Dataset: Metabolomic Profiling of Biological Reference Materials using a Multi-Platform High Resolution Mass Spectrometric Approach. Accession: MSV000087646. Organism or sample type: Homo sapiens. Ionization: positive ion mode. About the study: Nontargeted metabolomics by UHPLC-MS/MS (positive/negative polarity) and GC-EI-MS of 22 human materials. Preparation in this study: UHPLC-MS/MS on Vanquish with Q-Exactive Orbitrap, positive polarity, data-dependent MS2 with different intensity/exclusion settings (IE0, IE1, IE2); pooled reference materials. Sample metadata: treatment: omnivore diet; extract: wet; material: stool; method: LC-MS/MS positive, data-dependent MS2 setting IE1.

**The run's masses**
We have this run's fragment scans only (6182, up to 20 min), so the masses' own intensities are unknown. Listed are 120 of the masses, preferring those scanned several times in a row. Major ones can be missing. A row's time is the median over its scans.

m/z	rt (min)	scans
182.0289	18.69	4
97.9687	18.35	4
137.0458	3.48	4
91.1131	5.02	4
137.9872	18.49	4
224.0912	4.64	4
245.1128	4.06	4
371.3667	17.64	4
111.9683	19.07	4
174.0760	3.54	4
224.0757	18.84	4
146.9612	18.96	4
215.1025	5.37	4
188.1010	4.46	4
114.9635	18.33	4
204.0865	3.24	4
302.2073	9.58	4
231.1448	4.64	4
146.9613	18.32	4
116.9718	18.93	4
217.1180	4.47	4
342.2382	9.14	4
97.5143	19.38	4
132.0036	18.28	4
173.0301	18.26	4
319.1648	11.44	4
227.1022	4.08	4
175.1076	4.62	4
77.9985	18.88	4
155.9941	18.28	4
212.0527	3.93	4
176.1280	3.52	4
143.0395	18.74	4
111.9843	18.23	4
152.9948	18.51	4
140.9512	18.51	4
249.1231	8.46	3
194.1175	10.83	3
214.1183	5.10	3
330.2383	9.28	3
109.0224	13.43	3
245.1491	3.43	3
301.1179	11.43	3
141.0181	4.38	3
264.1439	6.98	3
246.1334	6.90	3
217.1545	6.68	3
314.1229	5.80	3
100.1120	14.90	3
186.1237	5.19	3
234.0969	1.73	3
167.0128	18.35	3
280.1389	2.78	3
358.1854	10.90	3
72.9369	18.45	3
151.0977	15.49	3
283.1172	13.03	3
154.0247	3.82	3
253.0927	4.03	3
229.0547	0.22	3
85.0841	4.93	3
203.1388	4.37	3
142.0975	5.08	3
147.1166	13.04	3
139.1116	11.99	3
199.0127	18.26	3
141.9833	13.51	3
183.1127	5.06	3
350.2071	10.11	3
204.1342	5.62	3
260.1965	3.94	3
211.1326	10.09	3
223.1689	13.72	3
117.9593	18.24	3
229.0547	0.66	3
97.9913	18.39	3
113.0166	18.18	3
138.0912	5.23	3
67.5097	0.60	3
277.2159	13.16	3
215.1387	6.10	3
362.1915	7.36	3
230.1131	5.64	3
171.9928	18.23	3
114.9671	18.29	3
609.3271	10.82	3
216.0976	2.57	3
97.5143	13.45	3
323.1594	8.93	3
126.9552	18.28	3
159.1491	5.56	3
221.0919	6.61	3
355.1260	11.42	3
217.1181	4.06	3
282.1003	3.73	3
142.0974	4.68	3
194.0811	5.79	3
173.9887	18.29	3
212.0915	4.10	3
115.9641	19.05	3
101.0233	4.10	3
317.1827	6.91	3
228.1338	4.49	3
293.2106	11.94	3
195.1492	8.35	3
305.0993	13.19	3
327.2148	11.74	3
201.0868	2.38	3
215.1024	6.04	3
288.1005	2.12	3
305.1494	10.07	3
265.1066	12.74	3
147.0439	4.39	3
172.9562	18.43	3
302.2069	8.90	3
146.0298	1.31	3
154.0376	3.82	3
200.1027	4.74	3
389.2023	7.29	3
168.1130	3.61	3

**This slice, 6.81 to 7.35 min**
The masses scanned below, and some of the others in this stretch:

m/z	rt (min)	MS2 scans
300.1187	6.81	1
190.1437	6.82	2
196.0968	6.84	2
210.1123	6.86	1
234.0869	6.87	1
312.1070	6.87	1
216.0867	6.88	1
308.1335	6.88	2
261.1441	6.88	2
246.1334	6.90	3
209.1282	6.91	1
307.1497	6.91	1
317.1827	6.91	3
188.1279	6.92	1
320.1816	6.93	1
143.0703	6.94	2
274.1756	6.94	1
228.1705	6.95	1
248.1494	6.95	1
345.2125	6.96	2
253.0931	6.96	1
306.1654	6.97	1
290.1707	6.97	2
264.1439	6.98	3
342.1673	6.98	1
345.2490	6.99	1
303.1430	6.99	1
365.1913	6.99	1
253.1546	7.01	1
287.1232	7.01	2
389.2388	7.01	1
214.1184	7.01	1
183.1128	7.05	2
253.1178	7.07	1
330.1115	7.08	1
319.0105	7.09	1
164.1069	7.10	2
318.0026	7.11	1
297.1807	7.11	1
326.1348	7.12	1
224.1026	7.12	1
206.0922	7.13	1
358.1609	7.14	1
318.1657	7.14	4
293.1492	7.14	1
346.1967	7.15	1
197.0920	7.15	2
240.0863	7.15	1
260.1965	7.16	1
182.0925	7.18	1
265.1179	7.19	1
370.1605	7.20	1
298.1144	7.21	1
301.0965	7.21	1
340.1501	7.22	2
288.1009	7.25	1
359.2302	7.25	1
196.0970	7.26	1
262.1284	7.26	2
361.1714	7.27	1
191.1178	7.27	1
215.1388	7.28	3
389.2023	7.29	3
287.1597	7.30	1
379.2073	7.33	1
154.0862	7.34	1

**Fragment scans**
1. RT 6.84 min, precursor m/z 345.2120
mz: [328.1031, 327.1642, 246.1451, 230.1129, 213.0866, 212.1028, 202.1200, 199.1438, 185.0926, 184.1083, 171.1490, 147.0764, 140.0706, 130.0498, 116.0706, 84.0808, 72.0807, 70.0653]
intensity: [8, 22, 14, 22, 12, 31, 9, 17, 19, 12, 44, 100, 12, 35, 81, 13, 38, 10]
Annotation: Best ion formula, uncertain: C15H29N4O5+. This scan alone may not settle the call.
Possible structures for C15H28N4O5 [M+H]+ (probability): Val-Leu-Asn, CC(C)CC(NC(=O)C(N)C(C)C)C(=O)NC(CC(N)=O)C(=O)O (0.13); Val-Ile-Asn, CCC(C)C(NC(=O)C(N)C(C)C)C(=O)NC(CC(N)=O)C(=O)O (0.05); none of these (0.82)
Peak assignments: m/z 70.0653 C4H8N+; m/z 72.0807 C4H10N+; m/z 84.0808 C5H10N+; m/z 116.0706 C5H10NO2+; m/z 130.0498 C5H8NO3+; m/z 140.0706 C7H10NO2+; m/z 147.0764 C5H11N2O3+ (C10H18N2O2 lost); m/z 171.1490 C9H19N2O+ (C6H10N2O4 lost); m/z 184.1083 C8H14N3O2+ (C7H15NO3 lost); m/z 185.0926 C8H13N2O3+ (C7H16N2O2 lost); m/z 199.1438 C10H19N2O2+ (C5H10N2O3 lost); m/z 212.1028 C9H14N3O3+ (C6H15NO2 lost); m/z 213.0866 C9H13N2O4+ (C6H16N2O lost); m/z 230.1129 C9H16N3O4+ (C6H13NO lost); m/z 246.1451 C10H20N3O4+ (C5H9NO lost)

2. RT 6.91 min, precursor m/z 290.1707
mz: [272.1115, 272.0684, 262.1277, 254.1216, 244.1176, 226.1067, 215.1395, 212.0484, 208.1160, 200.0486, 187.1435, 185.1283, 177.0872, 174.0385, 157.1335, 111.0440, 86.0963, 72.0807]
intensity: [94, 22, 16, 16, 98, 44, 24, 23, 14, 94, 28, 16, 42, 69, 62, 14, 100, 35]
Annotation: Likely formula C12H23N3O5 ([M+H]+, ion C12H24N3O5+).
Possible structures for C12H23N3O5 [M+H]+ (probability): Leu-Ala-Ser, CC(C)CC(N)C(=O)NC(C)C(=O)NC(CO)C(=O)O (0.09); Ile-Ala-Ser, CCC(C)C(N)C(=O)NC(C)C(=O)NC(CO)C(=O)O (0.06); none of these (0.85)
Peak assignments: m/z 72.0807 C4H10N+; m/z 86.0963 C5H12N+; m/z 111.0440 C6H7O2+ (C6H17N3O3 lost); m/z 157.1335 C8H17N2O+ (C4H7NO4 lost); m/z 177.0872 C6H13N2O4+ (C6H11NO lost); m/z 185.1283 C9H17N2O2+ (C3H7NO3 lost); m/z 187.1435 C9H19N2O2+ (C3H5NO3 lost); m/z 215.1395 C10H19N2O3+ (C2H5NO2 lost); m/z 226.1067 C11H16NO4+; m/z 244.1176 C11H18NO5+ (CH6N2 lost)

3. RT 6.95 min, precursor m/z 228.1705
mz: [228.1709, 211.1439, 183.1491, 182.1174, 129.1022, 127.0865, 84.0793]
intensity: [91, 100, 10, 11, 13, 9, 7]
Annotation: Likely formula C11H21N3O2 ([M+H]+, ion C11H22N3O2+).
Possible structures for C11H21N3O2 [M+H]+ (probability): 3-(4-aminobutyl)-6-propan-2-ylpiperazine-2,5-dione, CC(C)C1NC(=O)C(CCCCN)NC1=O (in silico) (0.18); none of these (0.82)
Peak assignments: m/z 127.0865 C6H11N2O+ (C5H11NO lost); m/z 129.1022 C6H13N2O+ (C5H9NO lost); m/z 182.1174 C10H16NO2+ (CH6N2 lost); m/z 183.1491 C10H19N2O+ (CH3NO lost); m/z 211.1439 C11H19N2O2+ (NH3 lost); m/z 228.1709 C11H22N3O2+ precursor

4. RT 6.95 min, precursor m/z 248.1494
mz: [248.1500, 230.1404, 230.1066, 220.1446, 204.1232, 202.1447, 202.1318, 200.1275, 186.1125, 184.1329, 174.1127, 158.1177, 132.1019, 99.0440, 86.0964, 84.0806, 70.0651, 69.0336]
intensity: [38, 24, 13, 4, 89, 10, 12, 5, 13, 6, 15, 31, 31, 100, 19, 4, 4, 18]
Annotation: Likely formula C11H21NO5 ([M+H]+, ion C11H22NO5+). Class: Carboxylic acids and derivatives.
Peak assignments: m/z 69.0336 C4H5O+ (C7H17NO4 lost); m/z 70.0651 C4H8N+ (C7H14O5 lost); m/z 84.0806 C5H10N+ (C6H12O5 lost); m/z 86.0964 C5H12N+ (C6H10O5 lost); m/z 99.0440 C5H7O2+ (C6H15NO3 lost); m/z 132.1019 C6H14NO2+ (C5H8O3 lost); m/z 158.1177 C8H16NO2+ (C3H6O3 lost); m/z 174.1127 C8H16NO3+ (C3H6O2 lost); m/z 184.1329 C10H18NO2+ (CH2O2 + H2O lost); m/z 186.1125 C9H16NO3+ (C2H6O2 lost); m/z 200.1275 C10H18NO3+ (CH4O2 lost); m/z 202.1447 C10H20NO3+ (CH2O2 lost); m/z 204.1232 C9H18NO4+ (C2H4O lost); m/z 248.1500 C11H22NO5+ precursor

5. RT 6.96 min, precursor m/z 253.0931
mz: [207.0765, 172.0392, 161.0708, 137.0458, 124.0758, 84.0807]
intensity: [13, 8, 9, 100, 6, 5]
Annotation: Likely formula C10H12N4O4 ([M+H]+, ion C10H13N4O4+).
Possible structures for C10H12N4O4 [M+H]+ (probability): Deoxyinosine, O=c1[nH]cnc2c1ncn2C1CC(O)C(CO)O1 (0.17); none of these (0.83)
Peak assignments: m/z 84.0807 C5H10N+ (C5H3N3O4 lost); m/z 124.0758 C7H10NO+ (C3H3N3O3 lost); m/z 137.0458 C5H5N4O+ (C5H8O3 lost); m/z 161.0708 C9H9N2O+ (CH4N2O3 lost)

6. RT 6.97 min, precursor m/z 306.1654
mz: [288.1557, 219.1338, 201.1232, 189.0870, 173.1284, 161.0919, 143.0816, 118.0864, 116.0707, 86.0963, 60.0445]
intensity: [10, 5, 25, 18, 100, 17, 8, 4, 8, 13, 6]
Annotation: [M+H]+ of C12H23N3O6; a weak lead is Ser-Thr-Val, CC(C)C(NC(=O)C(NC(=O)C(N)CO)C(C)O)C(=O)O or something close to it.
Possible structures for C12H23N3O6 [M+H]+ (probability): Ser-Thr-Val, CC(C)C(NC(=O)C(NC(=O)C(N)CO)C(C)O)C(=O)O (0.36); none of these (0.64)
Peak assignments: m/z 60.0445 C2H6NO+; m/z 86.0963 C5H12N+; m/z 116.0707 C5H10NO2+ (C7H14N2O4 lost); m/z 118.0864 C5H12NO2+ (C7H12N2O4 lost); m/z 143.0816 C6H11N2O2+ (C6H13NO4 lost); m/z 161.0919 C6H13N2O3+ (C6H11NO3 lost); m/z 173.1284 C8H17N2O2+ (C4H7NO4 lost); m/z 189.0870 C7H13N2O4+ (C5H11NO2 lost); m/z 201.1232 C9H17N2O3+ (C3H7NO3 lost); m/z 219.1338 C9H19N2O4+ (C3H5NO2 lost); m/z 288.1557 C12H22N3O5+ (H2O lost)

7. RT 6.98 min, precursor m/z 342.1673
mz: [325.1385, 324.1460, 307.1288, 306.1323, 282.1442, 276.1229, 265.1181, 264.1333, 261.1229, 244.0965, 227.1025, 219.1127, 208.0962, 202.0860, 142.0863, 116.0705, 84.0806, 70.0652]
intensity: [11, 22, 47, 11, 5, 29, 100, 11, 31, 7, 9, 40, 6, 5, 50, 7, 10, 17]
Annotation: Small ions: 142.0863 C7H12NO2+, 116.0705 C5H10NO2+, 84.0806 C5H10N+, 70.0652 C4H8N+.

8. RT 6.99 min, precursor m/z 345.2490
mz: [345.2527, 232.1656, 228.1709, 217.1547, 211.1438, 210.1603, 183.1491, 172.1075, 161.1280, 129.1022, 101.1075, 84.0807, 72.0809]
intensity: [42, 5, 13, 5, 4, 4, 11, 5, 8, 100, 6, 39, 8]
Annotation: Likely formula C16H32N4O4 ([M+H]+, ion C16H33N4O4+). Class: Polypeptides.
Possible structures for C16H32N4O4 [M+H]+ (probability): Lys-Val-Val, CC(C)C(NC(=O)C(NC(=O)C(N)CCCCN)C(C)C)C(=O)O (0.44); none of these (0.56)
Peak assignments: m/z 72.0809 C4H10N+; m/z 84.0807 C5H10N+; m/z 101.1075 C5H13N2+; m/z 129.1022 C6H13N2O+; m/z 161.1280 C7H17N2O2+ (C9H16N2O2 lost); m/z 172.1075 C7H14N3O2+ (C9H19NO2 lost); m/z 183.1491 C10H19N2O+ (C6H14N2O3 lost); m/z 210.1603 C11H20N3O+ (C5H13NO3 lost); m/z 211.1438 C11H19N2O2+ (C5H14N2O2 lost); m/z 217.1547 C10H21N2O3+ (C6H12N2O lost); m/z 228.1709 C11H22N3O2+ (C5H11NO2 lost); m/z 232.1656 C10H22N3O3+ (C6H11NO lost); m/z 345.2527 C16H33N4O4+ precursor

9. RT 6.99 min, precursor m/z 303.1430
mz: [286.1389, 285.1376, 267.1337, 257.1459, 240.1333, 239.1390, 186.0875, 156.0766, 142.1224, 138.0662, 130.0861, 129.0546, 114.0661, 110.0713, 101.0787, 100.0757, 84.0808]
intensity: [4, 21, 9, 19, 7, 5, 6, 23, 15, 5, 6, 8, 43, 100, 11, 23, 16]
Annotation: Small ions: 156.0766 C6H10N3O2+, 142.1224 C8H16NO+, 138.0662 C6H8N3O+, 130.0861 C6H12NO2+, 129.0546 C6H9O3+, 114.0661 C4H8N3O+, 110.0713 C5H8N3+, 100.0757 C5H10NO+, 84.0808 C5H10N+.

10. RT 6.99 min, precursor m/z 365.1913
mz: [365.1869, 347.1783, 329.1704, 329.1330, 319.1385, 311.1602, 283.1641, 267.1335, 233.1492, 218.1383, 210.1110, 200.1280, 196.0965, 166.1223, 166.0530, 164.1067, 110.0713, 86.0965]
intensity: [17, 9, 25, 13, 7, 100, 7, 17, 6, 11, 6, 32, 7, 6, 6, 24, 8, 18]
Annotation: Likely formula C15H28N2O8 ([M+H]+, ion C15H29N2O8+).
Peak assignments: m/z 86.0965 C5H12N+; m/z 164.1067 C10H14NO+; m/z 166.1223 C10H16NO+ (C5H13NO7 lost); m/z 196.0965 C10H14NO3+; m/z 200.1280 C10H18NO3+ (C5H11NO5 lost); m/z 218.1383 C10H20NO4+ (C5H9NO4 lost); m/z 233.1492 C10H21N2O4+ (C5H8O4 lost); m/z 267.1335 C13H19N2O4+; m/z 283.1641 C14H23N2O4+; m/z 311.1602 C15H23N2O5+ (3 H2O lost); m/z 319.1385 C14H23O8+ (CH6N2 lost); m/z 329.1704 C15H25N2O6+ (2 H2O lost)

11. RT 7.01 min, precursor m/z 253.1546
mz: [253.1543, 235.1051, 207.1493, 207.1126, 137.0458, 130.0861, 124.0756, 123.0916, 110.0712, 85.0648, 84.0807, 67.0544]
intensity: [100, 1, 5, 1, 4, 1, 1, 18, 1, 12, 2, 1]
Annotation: The ion is C13H21N2O3+.
Peak assignments: m/z 67.0544 C5H7+ (C8H14N2O3 lost); m/z 84.0807 C5H10N+ (C8H11NO3 lost); m/z 85.0648 C5H9O+ (C8H12N2O2 lost); m/z 123.0916 C7H11N2+ (C6H10O3 lost); m/z 124.0756 C7H10NO+ (C6H11NO2 lost); m/z 130.0861 C6H12NO2+ (C7H9NO lost); m/z 207.1126 C11H15N2O2+ (C2H6O lost); m/z 207.1493 C12H19N2O+ (CH2O2 lost); m/z 253.1543 C13H21N2O3+ precursor

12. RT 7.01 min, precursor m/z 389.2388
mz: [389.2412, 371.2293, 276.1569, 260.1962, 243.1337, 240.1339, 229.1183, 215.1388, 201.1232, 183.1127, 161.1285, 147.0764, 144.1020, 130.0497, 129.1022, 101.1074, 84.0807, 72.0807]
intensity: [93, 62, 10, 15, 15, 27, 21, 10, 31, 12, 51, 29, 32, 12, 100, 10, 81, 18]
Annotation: Likely formula C17H32N4O6 ([M+H]+, ion C17H33N4O6+).
Peak assignments: m/z 72.0807 C4H10N+; m/z 84.0807 C5H10N+; m/z 101.1074 C5H13N2+; m/z 129.1022 C6H13N2O+; m/z 130.0497 C5H8NO3+; m/z 144.1020 C7H14NO2+; m/z 147.0764 C5H11N2O3+; m/z 161.1285 C7H17N2O2+; m/z 183.1127 C9H15N2O2+; m/z 201.1232 C9H17N2O3+ (C8H16N2O3 lost); m/z 215.1388 C10H19N2O3+ (C7H14N2O3 lost); m/z 229.1183 C10H17N2O4+ (C7H16N2O2 lost); m/z 240.1339 C11H18N3O3+ (C6H15NO3 lost); m/z 243.1337 C11H19N2O4+ (C6H14N2O2 lost); m/z 260.1962 C12H26N3O3+ (C5H7NO3 lost); m/z 371.2293 C17H31N4O5+ (H2O lost); m/z 389.2412 C17H33N4O6+ precursor

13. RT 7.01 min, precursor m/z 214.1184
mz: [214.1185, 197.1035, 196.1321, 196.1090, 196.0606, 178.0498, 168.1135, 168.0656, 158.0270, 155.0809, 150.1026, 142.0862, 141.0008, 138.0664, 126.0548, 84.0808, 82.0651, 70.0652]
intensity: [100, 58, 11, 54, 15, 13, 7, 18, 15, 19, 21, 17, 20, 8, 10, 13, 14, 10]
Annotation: Likely formula C9H15N3O3 ([M+H]+, ion C9H16N3O3+).

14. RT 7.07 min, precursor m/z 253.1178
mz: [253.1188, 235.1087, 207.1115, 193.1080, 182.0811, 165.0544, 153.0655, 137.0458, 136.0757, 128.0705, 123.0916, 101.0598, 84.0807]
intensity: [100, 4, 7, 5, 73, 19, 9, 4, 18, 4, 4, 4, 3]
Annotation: Likely formula C12H16N2O4 ([M+H]+, ion C12H17N2O4+). Class: Carboxylic acids and derivatives.
Possible structures for C12H16N2O4 [M+H]+ (probability): CC(N)C(=O)NC(Cc1ccc(O)cc1)C(=O)O (0.50); CNCC(=O)NC(Cc1ccc(O)cc1)C(=O)O (0.03); none of these (0.47)
Peak assignments: m/z 84.0807 C5H10N+ (C7H7NO4 lost); m/z 101.0598 C5H9O2+ (C7H8N2O2 lost); m/z 123.0916 C7H11N2+ (C5H6O4 lost); m/z 128.0705 C6H10NO2+ (C6H7NO2 lost); m/z 136.0757 C8H10NO+ (C4H7NO3 lost); m/z 153.0655 C7H9N2O2+ (C5H8O2 lost); m/z 165.0544 C9H9O3+ (C3H8N2O lost); m/z 182.0811 C9H12NO3+ (C3H5NO lost); m/z 253.1188 C12H17N2O4+ precursor

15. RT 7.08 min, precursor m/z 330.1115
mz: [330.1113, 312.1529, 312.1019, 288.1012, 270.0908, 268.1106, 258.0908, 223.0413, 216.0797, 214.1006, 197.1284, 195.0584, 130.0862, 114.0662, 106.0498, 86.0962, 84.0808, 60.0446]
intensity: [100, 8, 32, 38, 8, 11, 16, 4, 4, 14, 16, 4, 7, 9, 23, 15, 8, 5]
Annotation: Best ion formula, uncertain: C13H20N3O5S+.
Peak assignments: m/z 60.0446 C2H6NO+; m/z 84.0808 C5H10N+; m/z 86.0962 C5H12N+; m/z 106.0498 C3H8NO3+; m/z 114.0662 C4H8N3O+; m/z 130.0862 C6H12NO2+; m/z 195.0584 C9H11N2OS+ (C4H9NO4 lost); m/z 197.1284 C10H17N2O2+ (C3H3NO3S lost); m/z 214.1006 C9H16N3OS+ (C4H4O4 lost); m/z 216.0797 C8H14N3O2S+ (C5H6O3 lost); m/z 258.0908 C10H16N3O3S+ (C3H4O2 lost); m/z 268.1106 C12H18N3O2S+ (CH2O3 lost); m/z 270.0908 C11H16N3O3S+ (C2H4O2 lost); m/z 288.1012 C11H18N3O4S+ (C2H2O lost); m/z 312.1019 C13H18N3O4S+ (H2O lost); m/z 330.1113 C13H20N3O5S+ precursor

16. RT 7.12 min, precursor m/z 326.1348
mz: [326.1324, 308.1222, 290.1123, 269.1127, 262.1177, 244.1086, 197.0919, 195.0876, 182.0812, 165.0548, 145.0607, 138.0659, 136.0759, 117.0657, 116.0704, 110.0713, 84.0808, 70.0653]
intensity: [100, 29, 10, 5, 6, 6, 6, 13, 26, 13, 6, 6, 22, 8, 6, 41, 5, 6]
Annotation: Losses from the precursor: C5H7NO3 to 197.0919. Small ions: 145.0607 C5H9N2O3+, 138.0659 C6H8N3O+, 136.0759 C8H10NO+, 117.0657 C4H9N2O2+, 116.0704 C5H10NO2+, 110.0713 C5H8N3+, 84.0808 C5H10N+, 70.0653 C4H8N+.

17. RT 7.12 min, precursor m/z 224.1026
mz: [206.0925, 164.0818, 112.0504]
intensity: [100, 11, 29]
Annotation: Likely formula C10H13N3O3 ([M+H]+, ion C10H14N3O3+).
Peak assignments: m/z 112.0504 C4H6N3O+ (C6H8O2 lost); m/z 164.0818 C8H10N3O+ (C2H4O2 lost); m/z 206.0925 C10H12N3O2+ (H2O lost)

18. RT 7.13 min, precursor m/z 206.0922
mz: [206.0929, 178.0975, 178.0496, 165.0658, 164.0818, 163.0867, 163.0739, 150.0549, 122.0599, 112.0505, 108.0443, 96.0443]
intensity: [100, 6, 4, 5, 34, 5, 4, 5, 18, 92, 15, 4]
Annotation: Elutes with scan 17, and the two masses fit one molecule, C10H13N3O3, as [M+H]+ there and [M+H-H2O]+ here. That would make the ion C10H12N3O2+.
Peak assignments: m/z 96.0443 C5H6NO+ (C5H6N2O lost); m/z 108.0443 C6H6NO+ (C4H6N2O lost); m/z 112.0505 C4H6N3O+ (C6H6O lost); m/z 122.0599 C7H8NO+ (C3H4N2O lost); m/z 150.0549 C8H8NO2+ (C2H4N2 lost); m/z 163.0867 C9H11N2O+ (HNCO lost); m/z 164.0818 C8H10N3O+ (C2H2O lost); m/z 165.0658 C8H9N2O2+ (C2H3N lost); m/z 178.0975 C9H12N3O+ (CO lost); m/z 206.0929 C10H12N3O2+ precursor

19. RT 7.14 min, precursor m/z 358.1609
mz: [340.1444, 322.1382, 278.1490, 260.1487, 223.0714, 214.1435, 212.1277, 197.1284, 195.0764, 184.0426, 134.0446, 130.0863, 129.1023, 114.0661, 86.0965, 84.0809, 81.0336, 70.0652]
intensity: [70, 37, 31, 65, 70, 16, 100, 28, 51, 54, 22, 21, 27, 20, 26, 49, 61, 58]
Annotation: Small ions: 130.0863 C6H12NO2+, 129.1023 C6H13N2O+, 114.0661 C4H8N3O+, 86.0965 C5H12N+, 84.0809 C5H10N+, 81.0336 C5H5O+, 70.0652 C4H8N+.

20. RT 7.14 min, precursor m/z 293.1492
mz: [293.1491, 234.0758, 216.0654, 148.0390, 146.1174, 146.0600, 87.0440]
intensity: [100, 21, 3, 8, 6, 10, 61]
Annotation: Likely formula C15H21N2O4 ([M]+, ion C15H21N2O4+).
Possible structures for C15H21N2O4 [M]+ (probability): C[N+](C)(C)CCOC(=O)CC1(O)C(=O)Nc2ccccc21 (in silico) (0.23); none of these (0.77)
Peak assignments: m/z 87.0440 C4H7O2+; m/z 146.0600 C9H8NO+ (C6H13NO3 lost); m/z 146.1174 C7H16NO2+ (C8H5NO2 lost); m/z 148.0390 C8H6NO2+ (C7H15NO2 lost); m/z 216.0654 C12H10NO3+; m/z 234.0758 C12H12NO4+ (C3H9N lost); m/z 293.1491 C15H21N2O4+ precursor

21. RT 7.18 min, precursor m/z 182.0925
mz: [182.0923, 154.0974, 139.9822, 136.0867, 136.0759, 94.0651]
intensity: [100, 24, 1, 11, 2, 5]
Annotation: Likely formula C8H11N3O2 ([M+H]+, ion C8H12N3O2+).
Peak assignments: m/z 94.0651 C6H8N+ (C2H4N2O2 lost); m/z 136.0867 C7H10N3+ (CH2O2 lost); m/z 154.0974 C7H12N3O+ (CO lost); m/z 182.0923 C8H12N3O2+ precursor

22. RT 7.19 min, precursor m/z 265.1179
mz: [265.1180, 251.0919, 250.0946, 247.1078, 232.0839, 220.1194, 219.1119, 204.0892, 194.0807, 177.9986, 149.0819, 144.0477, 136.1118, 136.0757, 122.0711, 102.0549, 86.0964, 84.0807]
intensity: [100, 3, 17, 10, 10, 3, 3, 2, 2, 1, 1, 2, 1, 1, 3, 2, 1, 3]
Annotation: The ion is C13H17N2O4+.
Possible structures for C13H16N2O4 [M+H]+ (probability): COc1cc2c(cc1O)NC(O)C1CCCN1C2=O (0.07); COc1ccc(C2=NNC(=O)CC2CO)cc1OC (0.05); COc1ccc2c(c1O)NC(O)C1CCCN1C2=O (0.04); COc1cc2c(cc1O)NCC1CC(O)CN1C2=O (0.03); none of these (0.81)
Peak assignments: m/z 84.0807 C5H10N+ (C8H7NO4 lost); m/z 86.0964 C5H12N+ (C8H5NO4 lost); m/z 102.0549 C4H8NO2+ (C9H9NO2 lost); m/z 136.0757 C8H10NO+ (C5H7NO3 lost); m/z 136.1118 C9H14N+ (C4H3NO4 lost); m/z 194.0807 C10H12NO3+ (C3H5NO lost); m/z 219.1119 C12H15N2O2+ (CH2O2 lost); m/z 232.0839 C12H12N2O3+•; m/z 247.1078 C13H15N2O3+ (H2O lost); m/z 250.0946 C12H14N2O4+•; m/z 265.1180 C13H17N2O4+ precursor

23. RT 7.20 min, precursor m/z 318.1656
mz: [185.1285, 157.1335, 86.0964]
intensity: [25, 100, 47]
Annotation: Likely formula C13H23N3O6 ([M+H]+, ion C13H24N3O6+).
Peak assignments: m/z 86.0964 C5H12N+; m/z 157.1335 C8H17N2O+ (C5H7NO5 lost); m/z 185.1285 C9H17N2O2+ (C4H7NO4 lost)

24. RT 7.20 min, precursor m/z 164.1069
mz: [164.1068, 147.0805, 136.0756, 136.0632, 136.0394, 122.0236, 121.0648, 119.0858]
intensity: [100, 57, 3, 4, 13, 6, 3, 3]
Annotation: The ion is C10H14NO+. Class: Tetrahydroisoquinolines.
Peak assignments: m/z 119.0858 C9H11+ (CH3NO lost); m/z 121.0648 C8H9O+ (C2H5N lost); m/z 136.0756 C8H10NO+ (C2H4 lost); m/z 147.0805 C10H11O+ (NH3 lost); m/z 164.1068 C10H14NO+ precursor

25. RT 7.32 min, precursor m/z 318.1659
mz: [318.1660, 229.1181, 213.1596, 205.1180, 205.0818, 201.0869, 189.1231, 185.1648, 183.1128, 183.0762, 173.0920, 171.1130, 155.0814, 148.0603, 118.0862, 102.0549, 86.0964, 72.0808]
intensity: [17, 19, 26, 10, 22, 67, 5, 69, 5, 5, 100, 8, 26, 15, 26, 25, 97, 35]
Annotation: Likely formula C13H23N3O6 ([M+H]+, ion C13H24N3O6+).
Possible structures for C13H23N3O6 [M+H]+ (probability): Ala-Glu-Val, CC(N)C(=O)NC(CCC(=O)O)C(=O)NC(C(=O)O)C(C)C (0.32); none of these (0.68)
Peak assignments: m/z 72.0808 C4H10N+; m/z 86.0964 C5H12N+; m/z 102.0549 C4H8NO2+; m/z 118.0862 C5H12NO2+; m/z 148.0603 C5H10NO4+ (C8H14N2O2 lost); m/z 155.0814 C7H11N2O2+ (C6H13NO4 lost); m/z 171.1130 C8H15N2O2+ (C5H9NO4 lost); m/z 173.0920 C7H13N2O3+ (C6H11NO3 lost); m/z 183.0762 C8H11N2O3+ (C5H13NO3 lost); m/z 183.1128 C9H15N2O2+ (C4H9NO4 lost); m/z 185.1648 C10H21N2O+ (C3H3NO5 lost); m/z 189.1231 C8H17N2O3+ (C5H7NO3 lost); m/z 201.0869 C8H13N2O4+ (C5H11NO2 lost); m/z 205.0818 C7H13N2O5+ (C6H11NO lost); m/z 205.1180 C8H17N2O4+ (C5H7NO2 lost); m/z 213.1596 C11H21N2O2+ (C2H3NO4 lost); m/z 229.1181 C10H17N2O4+ (C3H7NO2 lost); m/z 318.1660 C13H24N3O6+ precursor

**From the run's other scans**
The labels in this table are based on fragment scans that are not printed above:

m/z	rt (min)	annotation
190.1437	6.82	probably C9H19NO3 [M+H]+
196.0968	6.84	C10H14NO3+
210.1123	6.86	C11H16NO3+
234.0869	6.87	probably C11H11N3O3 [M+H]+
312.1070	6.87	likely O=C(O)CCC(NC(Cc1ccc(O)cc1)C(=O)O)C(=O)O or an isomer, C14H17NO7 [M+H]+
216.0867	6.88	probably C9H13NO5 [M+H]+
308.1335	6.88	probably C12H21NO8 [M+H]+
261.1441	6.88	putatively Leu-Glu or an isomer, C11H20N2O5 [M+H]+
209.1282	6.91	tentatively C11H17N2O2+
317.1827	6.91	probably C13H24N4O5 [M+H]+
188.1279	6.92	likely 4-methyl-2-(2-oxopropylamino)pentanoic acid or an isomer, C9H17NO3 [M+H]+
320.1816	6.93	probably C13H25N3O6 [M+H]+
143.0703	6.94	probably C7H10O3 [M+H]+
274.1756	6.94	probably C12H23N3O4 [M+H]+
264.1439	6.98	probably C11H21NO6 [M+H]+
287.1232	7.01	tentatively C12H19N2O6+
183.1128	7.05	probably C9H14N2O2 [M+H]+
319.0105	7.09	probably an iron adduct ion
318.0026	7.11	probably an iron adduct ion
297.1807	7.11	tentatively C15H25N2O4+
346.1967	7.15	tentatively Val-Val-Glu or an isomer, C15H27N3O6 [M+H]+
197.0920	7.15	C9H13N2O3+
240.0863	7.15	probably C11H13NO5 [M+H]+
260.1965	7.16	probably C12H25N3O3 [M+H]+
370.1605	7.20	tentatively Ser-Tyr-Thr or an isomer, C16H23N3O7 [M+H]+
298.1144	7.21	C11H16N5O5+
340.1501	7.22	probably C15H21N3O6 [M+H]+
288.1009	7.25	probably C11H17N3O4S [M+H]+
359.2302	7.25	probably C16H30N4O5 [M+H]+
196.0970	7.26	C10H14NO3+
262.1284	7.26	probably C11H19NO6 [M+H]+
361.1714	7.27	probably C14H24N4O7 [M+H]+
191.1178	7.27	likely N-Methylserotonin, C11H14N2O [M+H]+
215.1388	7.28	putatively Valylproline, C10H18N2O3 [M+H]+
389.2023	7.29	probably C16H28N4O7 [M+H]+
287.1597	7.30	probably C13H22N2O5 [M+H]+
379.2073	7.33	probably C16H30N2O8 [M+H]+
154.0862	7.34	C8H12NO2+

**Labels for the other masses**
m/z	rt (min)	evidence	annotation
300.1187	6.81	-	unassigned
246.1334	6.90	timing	probably [M+H-H2O]+ of the molecule that gives 264.1439 (C11H21NO6)
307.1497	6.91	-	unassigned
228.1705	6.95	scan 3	probably C11H21N3O2 [M+H]+
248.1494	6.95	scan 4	probably C11H21NO5 [M+H]+
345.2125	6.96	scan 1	tentatively C15H29N4O5+
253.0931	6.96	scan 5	probably C10H12N4O4 [M+H]+
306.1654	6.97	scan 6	tentatively Ser-Thr-Val or an isomer, C12H23N3O6 [M+H]+
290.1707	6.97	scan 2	probably C12H23N3O5 [M+H]+
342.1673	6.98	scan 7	unassigned
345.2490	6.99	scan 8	probably C16H32N4O4 [M+H]+
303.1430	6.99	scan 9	unassigned
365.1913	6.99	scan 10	probably C15H28N2O8 [M+H]+
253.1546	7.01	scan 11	C13H21N2O3+
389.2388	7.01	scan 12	probably C17H32N4O6 [M+H]+
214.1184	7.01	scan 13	probably C9H15N3O3 [M+H]+
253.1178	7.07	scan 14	probably C12H16N2O4 [M+H]+
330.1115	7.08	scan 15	tentatively C13H20N3O5S+
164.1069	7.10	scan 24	C10H14NO+
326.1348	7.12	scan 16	unassigned
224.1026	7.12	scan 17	probably C10H13N3O3 [M+H]+
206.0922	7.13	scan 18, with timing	probably [M+H-H2O]+ of the molecule that gives 224.1026 (C10H13N3O3)
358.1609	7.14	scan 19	unassigned
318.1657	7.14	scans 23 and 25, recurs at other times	probably C13H23N3O6 [M+H]+ (perhaps background, or a peak's tail)
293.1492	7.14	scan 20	probably C15H21N2O4 [M]+
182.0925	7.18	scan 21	probably C8H11N3O2 [M+H]+
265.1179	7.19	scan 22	C13H17N2O4+
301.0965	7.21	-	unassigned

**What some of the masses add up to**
- At 6.98 min, 2 masses probably come from one molecule, C11H21NO6: 264.1439 [M+H]+ and 246.1334 [M+H-H2O]+.
- At 7.12 min, 2 masses probably come from one molecule, C10H13N3O3: 224.1026 [M+H]+ and 206.0922 [M+H-H2O]+.